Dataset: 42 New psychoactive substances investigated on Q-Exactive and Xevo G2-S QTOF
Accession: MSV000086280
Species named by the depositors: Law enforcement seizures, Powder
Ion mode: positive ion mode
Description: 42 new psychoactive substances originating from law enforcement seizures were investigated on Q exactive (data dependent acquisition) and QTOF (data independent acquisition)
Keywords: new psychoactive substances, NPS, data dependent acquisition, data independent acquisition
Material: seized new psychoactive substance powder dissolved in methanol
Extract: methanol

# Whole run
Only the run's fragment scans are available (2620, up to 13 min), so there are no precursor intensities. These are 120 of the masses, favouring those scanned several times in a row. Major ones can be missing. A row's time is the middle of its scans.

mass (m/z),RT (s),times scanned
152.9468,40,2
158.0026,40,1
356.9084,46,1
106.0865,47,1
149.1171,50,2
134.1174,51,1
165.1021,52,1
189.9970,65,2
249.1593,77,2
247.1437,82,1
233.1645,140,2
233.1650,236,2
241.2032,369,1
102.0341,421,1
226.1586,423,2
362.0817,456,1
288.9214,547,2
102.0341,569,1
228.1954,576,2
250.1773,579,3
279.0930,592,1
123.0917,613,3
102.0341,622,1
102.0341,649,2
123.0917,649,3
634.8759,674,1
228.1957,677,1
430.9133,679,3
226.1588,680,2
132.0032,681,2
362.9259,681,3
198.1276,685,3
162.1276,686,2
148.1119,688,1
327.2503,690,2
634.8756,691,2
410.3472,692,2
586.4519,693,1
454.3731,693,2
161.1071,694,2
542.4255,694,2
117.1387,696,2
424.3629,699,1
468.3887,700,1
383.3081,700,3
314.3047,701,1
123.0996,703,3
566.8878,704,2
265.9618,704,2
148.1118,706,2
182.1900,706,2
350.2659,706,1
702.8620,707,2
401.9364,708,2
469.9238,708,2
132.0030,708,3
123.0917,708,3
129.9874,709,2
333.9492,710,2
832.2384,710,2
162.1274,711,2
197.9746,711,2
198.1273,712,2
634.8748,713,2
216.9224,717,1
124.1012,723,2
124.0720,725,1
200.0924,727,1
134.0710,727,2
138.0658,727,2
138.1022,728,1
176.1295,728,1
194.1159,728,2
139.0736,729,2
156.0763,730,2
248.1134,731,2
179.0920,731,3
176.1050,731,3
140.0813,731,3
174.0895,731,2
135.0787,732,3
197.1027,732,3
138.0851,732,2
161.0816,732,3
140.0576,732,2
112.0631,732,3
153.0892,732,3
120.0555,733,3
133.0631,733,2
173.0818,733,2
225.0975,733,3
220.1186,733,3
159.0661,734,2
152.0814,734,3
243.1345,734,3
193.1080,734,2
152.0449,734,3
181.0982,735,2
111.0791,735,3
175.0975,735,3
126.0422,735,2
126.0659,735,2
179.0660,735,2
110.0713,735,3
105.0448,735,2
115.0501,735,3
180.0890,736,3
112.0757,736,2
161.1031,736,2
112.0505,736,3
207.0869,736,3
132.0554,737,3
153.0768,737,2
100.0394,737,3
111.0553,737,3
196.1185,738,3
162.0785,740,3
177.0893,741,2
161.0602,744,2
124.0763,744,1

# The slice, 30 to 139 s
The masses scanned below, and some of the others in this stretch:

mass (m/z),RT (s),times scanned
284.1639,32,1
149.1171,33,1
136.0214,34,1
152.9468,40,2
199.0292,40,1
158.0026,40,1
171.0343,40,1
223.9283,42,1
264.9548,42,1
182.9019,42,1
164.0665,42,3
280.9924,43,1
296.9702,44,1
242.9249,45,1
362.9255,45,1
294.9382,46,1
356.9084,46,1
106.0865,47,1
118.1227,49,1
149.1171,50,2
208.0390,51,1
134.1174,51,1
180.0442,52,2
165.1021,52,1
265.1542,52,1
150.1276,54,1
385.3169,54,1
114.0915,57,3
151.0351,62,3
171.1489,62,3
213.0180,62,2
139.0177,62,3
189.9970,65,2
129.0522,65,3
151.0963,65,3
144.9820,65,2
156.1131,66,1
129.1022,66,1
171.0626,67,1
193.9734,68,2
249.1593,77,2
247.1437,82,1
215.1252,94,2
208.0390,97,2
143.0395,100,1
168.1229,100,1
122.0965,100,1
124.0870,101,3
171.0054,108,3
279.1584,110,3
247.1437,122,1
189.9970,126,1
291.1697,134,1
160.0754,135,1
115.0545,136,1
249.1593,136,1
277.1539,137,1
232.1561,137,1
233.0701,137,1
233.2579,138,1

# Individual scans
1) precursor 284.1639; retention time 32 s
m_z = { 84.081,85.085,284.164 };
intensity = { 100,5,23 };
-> Likely formula C16H23NO2 ([M+Na]+, ion C16H23NNaO2+). Another ion of the same compound would help confirm this. (p = 0.80).
Peak assignments: 284.164: precursor | 84.081: C5H10N+

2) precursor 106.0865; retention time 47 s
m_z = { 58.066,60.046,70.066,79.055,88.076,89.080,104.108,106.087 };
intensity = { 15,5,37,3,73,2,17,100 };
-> Likely Diethanolamine, OCCNCCO (C4H11NO2, [M+H]+). (p = 0.89).
Ranked candidates for C4H11NO2 [M+H]+: Diethanolamine, OCCNCCO (89%) | not listed (11%)
Peak assignments: 106.087: precursor | 88.076: C4H10NO+ | 70.066: C4H8N+ | 60.046: C2H6NO+ | 58.066: C3H8N+

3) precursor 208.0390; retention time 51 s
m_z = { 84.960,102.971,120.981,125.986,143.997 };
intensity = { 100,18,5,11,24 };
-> Likely calcium adduct ion: CaC7H10N3O2+. (p = 0.80)

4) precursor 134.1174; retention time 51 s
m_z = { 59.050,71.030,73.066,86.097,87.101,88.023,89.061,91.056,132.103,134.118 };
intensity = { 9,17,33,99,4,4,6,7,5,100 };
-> Likely formula C6H15NO2 ([M+H]+, ion C6H16NO2+). (p = 0.79).
Peak assignments: 134.118: precursor | 89.061: C4H9O2+ | 86.097: C5H12N+ | 73.066: C4H9O+ | 59.050: C3H7O+

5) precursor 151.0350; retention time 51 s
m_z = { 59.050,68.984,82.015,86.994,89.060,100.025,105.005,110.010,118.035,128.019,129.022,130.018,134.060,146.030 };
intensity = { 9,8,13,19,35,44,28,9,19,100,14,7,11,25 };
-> Likely magnesium adduct ion: MgC5H7N2O2+. (p = 0.79)

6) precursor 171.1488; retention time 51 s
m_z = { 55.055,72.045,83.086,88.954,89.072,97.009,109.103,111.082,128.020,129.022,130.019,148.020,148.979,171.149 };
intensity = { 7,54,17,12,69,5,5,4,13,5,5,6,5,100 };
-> Likely formula C9H18N2O ([M+H]+, ion C9H19N2O+). (p = 0.89).
Ranked candidates for C9H18N2O [M+H]+: 3-Cyclohexyl-1,1-dimethylurea, CN(C)C(=O)NC1CCCCC1 (48%) | not listed (52%)
Peak assignments: 171.149: precursor | 111.082: C7H11O+ | 109.103: C8H13+ | 89.072: C3H9N2O+ | 83.086: C6H11+ | 72.045: C3H6NO+ | 55.055: C4H7+

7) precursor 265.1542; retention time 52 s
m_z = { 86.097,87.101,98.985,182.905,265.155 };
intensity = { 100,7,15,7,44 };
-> Tentatively Propacetamol, CCN(CC)CC(=O)Oc1ccc(NC(C)=O)cc1 (C14H20N2O3, [M+H]+). (p = 0.57).
Ranked candidates for C14H20N2O3 [M+H]+: Propacetamol, CCN(CC)CC(=O)Oc1ccc(NC(C)=O)cc1 (57%) | not listed (43%)
Peak assignments: 265.155: precursor | 86.097: C5H12N+

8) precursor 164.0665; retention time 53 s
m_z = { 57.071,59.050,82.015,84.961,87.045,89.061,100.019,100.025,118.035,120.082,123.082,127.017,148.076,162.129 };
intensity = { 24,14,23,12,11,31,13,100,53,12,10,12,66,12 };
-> No annotation.

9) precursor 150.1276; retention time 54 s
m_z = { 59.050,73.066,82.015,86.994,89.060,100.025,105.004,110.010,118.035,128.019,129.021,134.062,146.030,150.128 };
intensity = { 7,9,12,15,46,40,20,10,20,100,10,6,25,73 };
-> No confident match or formula.

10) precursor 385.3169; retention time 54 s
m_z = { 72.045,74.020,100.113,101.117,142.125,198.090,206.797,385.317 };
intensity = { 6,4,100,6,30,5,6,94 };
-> Likely formula C20H40N4O3 ([M+H]+, ion C20H41N4O3+). This scan alone may not settle the call. (p = 0.92).
Ranked candidates for C20H40N4O3 [M+H]+: CC(=O)NCCCCCCNC(=O)CCCCC(=O)NCCCCCCN (in silico) (17%) | not listed (83%)
Peak assignments: 385.317: precursor | 198.090: C8H12N3O3+ | 142.125: C8H16NO+ | 100.113: C6H14N+ | 72.045: C3H6NO+

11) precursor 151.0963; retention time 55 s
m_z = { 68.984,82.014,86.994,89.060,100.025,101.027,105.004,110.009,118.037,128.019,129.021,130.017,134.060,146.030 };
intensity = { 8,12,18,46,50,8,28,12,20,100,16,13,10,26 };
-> The ion is C6H15O4+. Some main peaks are unassigned, so the spectrum may be mixed.

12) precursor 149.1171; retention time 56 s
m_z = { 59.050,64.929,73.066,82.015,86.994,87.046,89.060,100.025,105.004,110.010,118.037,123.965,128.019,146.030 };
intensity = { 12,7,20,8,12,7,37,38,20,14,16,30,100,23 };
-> Likely formula C7H16O3 ([M+H]+, ion C7H17O3+). Some main peaks are unassigned, so the spectrum may be mixed.

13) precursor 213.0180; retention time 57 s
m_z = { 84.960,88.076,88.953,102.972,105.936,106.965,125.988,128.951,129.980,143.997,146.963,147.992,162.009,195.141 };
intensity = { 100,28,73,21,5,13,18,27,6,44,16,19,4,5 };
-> Likely inorganic or metal-containing ion. This scan alone may not settle the call. (p = 0.77)

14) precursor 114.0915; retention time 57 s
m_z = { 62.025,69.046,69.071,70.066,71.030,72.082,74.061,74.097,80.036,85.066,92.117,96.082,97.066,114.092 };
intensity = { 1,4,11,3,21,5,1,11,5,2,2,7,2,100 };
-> Likely formula C6H11NO ([M+H]+, ion C6H12NO+). (p = 0.97).
Ranked candidates for C6H11NO [M+H]+: Caprolactam, OC1=NCCCCC1 (39%) | azepan-4-one, O=C1CCCNCC1 (3%) | 2-Acetylpyrrolidine, CC(=O)C1CCCN1 (3%) | not listed (55%)
Peak assignments: 114.092: precursor | 97.066: C6H9O+ | 96.082: C6H10N+ | 85.066: C5H9O+ | 74.061: C3H8NO+ | 72.082: C4H10N+ | 70.066: C4H8N+ | 69.071: C5H9+

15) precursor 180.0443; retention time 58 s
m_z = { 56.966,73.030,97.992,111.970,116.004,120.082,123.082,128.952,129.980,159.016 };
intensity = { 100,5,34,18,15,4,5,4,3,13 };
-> Likely calcium adduct ion: CaC6H10N3O+. (p = 0.90)

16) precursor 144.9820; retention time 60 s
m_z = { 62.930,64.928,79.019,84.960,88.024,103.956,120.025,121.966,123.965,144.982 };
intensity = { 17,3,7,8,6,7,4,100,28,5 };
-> Likely inorganic or metal-containing ion. (p = 0.80)

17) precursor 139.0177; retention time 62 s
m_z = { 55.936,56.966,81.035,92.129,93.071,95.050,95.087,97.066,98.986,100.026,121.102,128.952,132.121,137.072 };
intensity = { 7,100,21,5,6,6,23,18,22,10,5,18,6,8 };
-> Likely calcium adduct ion: CaC4H7N2O+. This scan alone may not settle the call. (p = 0.77)

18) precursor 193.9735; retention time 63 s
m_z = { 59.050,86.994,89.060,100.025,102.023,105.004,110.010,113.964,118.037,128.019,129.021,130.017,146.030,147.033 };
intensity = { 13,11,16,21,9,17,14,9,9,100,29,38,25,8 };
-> No annotation.

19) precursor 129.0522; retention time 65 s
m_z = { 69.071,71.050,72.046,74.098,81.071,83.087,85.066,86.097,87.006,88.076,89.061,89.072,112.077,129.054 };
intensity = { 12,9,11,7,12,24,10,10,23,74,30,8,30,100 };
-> Mass differences fit C3H6 to 87.006. Low-mass fragments fit 89.061 C4H9O2+.

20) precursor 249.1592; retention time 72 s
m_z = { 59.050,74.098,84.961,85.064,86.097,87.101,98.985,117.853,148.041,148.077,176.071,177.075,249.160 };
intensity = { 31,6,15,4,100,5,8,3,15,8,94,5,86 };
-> Ranked ion formulas (unconfirmed): C14H21N2O2+ 0.82. The first would be C14H20N2O2 as [M+H]+. If C14H21N2O2+: fragment formulas: 176.071 C10H10NO2+, 148.077 C9H10NO+, 148.041 C8H6NO2+, 86.097 C5H12N+, 74.098 C4H12N+, 59.050 C3H7O+.

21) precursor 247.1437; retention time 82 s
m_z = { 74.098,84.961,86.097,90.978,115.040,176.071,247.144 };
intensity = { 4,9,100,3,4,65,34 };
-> Ion formula probably C14H19N2O2+. (p = 0.72).
Peak assignments: 247.144: precursor | 176.071: C10H10NO2+ | 86.097: C5H12N+

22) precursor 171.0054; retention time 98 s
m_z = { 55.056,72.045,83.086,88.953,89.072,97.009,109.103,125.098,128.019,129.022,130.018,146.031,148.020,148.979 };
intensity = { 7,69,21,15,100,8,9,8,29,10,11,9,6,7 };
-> Unassigned.

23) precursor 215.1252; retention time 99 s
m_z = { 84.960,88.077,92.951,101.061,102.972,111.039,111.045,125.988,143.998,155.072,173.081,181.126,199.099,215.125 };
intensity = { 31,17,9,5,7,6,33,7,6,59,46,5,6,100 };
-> Unassigned.

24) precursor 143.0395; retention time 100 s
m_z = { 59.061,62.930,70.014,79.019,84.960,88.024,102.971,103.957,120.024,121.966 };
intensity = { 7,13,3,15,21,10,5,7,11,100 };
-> Unassigned.

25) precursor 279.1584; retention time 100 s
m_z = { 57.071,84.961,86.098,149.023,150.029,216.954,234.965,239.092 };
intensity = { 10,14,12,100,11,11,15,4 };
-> Low-mass fragments fit 86.098 C5H12N+, 57.071 C4H9+.

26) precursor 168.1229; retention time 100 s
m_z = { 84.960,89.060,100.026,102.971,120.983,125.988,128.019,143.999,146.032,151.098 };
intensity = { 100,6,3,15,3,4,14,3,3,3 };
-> The ion is C6H18NO4+. Some main peaks are unassigned, so the spectrum may be mixed.

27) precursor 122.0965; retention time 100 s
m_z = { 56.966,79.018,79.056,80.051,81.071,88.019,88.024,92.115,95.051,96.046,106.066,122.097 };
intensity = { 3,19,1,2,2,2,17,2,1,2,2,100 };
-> Likely formula C8H11N ([M+H]+, ion C8H12N+).

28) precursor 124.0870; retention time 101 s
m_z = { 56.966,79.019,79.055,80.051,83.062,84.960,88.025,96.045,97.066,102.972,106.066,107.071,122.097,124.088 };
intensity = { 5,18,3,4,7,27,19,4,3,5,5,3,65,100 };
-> Ion formula probably C6H10N3+.

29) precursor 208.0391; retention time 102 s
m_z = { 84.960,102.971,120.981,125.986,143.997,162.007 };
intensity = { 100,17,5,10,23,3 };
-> Likely calcium adduct ion: CaC7H10N3O2+. (p = 0.80)

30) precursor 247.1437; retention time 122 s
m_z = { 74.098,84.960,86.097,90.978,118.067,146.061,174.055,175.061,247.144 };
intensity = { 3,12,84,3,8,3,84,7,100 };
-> Ion formula probably C14H19N2O2+. (p = 0.57).
Peak assignments: 247.144: precursor | 174.055: C10H8NO2+ | 118.067: C8H8N+ | 86.097: C5H12N+

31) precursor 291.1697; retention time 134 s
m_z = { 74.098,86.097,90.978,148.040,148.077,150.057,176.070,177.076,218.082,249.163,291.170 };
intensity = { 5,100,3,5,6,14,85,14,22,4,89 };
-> Ion formula probably C16H23N2O3+. (p = 0.69).
Peak assignments: 291.170: precursor | 218.082: C12H12NO3+ | 176.070: C10H10NO2+ | 150.057: C8H8NO2+ | 148.077: C9H10NO+ | 148.040: C8H6NO2+ | 86.097: C5H12N+ | 74.098: C4H12N+

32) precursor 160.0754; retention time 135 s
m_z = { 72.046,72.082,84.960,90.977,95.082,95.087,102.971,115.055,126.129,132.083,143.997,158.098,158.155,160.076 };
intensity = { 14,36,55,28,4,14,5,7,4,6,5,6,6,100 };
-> Ion formula probably C10H10NO+. May be an in-source fragment.

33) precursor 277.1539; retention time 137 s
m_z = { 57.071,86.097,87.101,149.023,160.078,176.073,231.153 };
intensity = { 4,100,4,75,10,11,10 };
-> Likely formula C15H20N2O3 ([M+H]+, ion C15H21N2O3+). (p = 0.77).
Ranked candidates for C15H20N2O3 [M+H]+: CCCCNC(Cc1c[nH]c2ccc(O)cc12)C(=O)O (15%) | not listed (85%)
Peak assignments: 176.073: C10H10NO2+ | 149.023: C8H5O3+ | 86.097: C5H12N+ | 57.071: C4H9+

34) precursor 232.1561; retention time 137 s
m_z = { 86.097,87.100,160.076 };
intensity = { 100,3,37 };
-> Low-mass fragments fit 86.097 C5H12N+.

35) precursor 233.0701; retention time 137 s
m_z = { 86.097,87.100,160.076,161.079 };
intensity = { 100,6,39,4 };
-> Low-mass fragments fit 86.097 C5H12N+. Ranked ion formulas (unconfirmed): C10H14KN2O2+ 0.18.

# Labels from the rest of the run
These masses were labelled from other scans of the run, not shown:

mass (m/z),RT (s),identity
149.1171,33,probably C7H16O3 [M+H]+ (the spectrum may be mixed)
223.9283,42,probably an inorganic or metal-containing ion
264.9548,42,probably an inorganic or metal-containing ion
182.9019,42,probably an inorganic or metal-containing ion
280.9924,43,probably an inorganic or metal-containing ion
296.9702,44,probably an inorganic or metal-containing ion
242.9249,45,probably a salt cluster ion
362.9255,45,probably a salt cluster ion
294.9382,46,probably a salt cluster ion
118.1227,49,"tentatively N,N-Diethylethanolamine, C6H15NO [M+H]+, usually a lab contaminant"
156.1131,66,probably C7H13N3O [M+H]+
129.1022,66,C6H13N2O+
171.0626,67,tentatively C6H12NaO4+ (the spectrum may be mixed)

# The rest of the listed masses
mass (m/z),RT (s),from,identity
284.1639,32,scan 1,probably C16H23NO2 [M+Na]+
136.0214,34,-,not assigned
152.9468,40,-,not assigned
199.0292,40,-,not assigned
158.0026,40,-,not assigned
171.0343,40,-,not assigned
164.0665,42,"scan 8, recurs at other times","not assigned (perhaps background, or a peak's tail)"
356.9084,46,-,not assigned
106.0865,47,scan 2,"likely Diethanolamine, C4H11NO2 [M+H]+, usually a lab contaminant"
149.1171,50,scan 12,probably C7H16O3 [M+H]+ (the spectrum may be mixed)
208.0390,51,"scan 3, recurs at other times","probably a calcium adduct ion (perhaps background, or a peak's tail)"
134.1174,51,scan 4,probably C6H15NO2 [M+H]+
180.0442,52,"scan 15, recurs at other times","probably a calcium adduct ion (perhaps background, or a peak's tail)"
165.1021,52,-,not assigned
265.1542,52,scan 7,"tentatively Propacetamol, C14H20N2O3 [M+H]+"
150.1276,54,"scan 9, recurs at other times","not assigned (perhaps background, or a peak's tail)"
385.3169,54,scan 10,probably C20H40N4O3 [M+H]+
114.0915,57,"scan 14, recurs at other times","probably C6H11NO [M+H]+ (perhaps background, or a peak's tail)"
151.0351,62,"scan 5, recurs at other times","probably a magnesium adduct ion (perhaps background, or a peak's tail)"
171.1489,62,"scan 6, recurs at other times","probably C9H18N2O [M+H]+ (perhaps background, or a peak's tail)"
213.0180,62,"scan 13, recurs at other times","probably an inorganic or metal-containing ion (perhaps background, or a peak's tail)"
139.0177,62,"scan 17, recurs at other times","probably a calcium adduct ion (perhaps background, or a peak's tail)"
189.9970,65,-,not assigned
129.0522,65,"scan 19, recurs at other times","not assigned (perhaps background, or a peak's tail)"
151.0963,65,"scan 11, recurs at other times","probably C6H15O4+ (the spectrum may be mixed) (perhaps background, or a peak's tail)"
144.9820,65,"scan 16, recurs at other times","probably an inorganic or metal-containing ion (perhaps background, or a peak's tail)"
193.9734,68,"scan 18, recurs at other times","not assigned (perhaps background, or a peak's tail)"
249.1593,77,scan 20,not assigned
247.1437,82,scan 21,tentatively C14H19N2O2+
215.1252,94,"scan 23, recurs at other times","not assigned (perhaps background, or a peak's tail)"
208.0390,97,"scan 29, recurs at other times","probably a calcium adduct ion (perhaps background, or a peak's tail)"
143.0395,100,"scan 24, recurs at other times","not assigned (perhaps background, or a peak's tail)"
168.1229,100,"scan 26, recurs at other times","probably C6H18NO4+ (the spectrum may be mixed) (perhaps background, or a peak's tail)"
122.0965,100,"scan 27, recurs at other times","probably C8H11N [M+H]+ (perhaps background, or a peak's tail)"
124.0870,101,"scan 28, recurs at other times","tentatively C6H10N3+ (perhaps background, or a peak's tail)"
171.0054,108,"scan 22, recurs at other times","not assigned (perhaps background, or a peak's tail)"
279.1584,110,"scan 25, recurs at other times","not assigned (perhaps background, or a peak's tail)"
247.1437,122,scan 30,tentatively C14H19N2O2+
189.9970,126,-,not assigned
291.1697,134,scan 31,tentatively C16H23N2O3+
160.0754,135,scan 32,tentatively C10H10NO+
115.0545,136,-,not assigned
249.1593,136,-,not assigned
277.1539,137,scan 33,probably C15H20N2O3 [M+H]+
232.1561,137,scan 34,not assigned
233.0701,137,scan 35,not assigned
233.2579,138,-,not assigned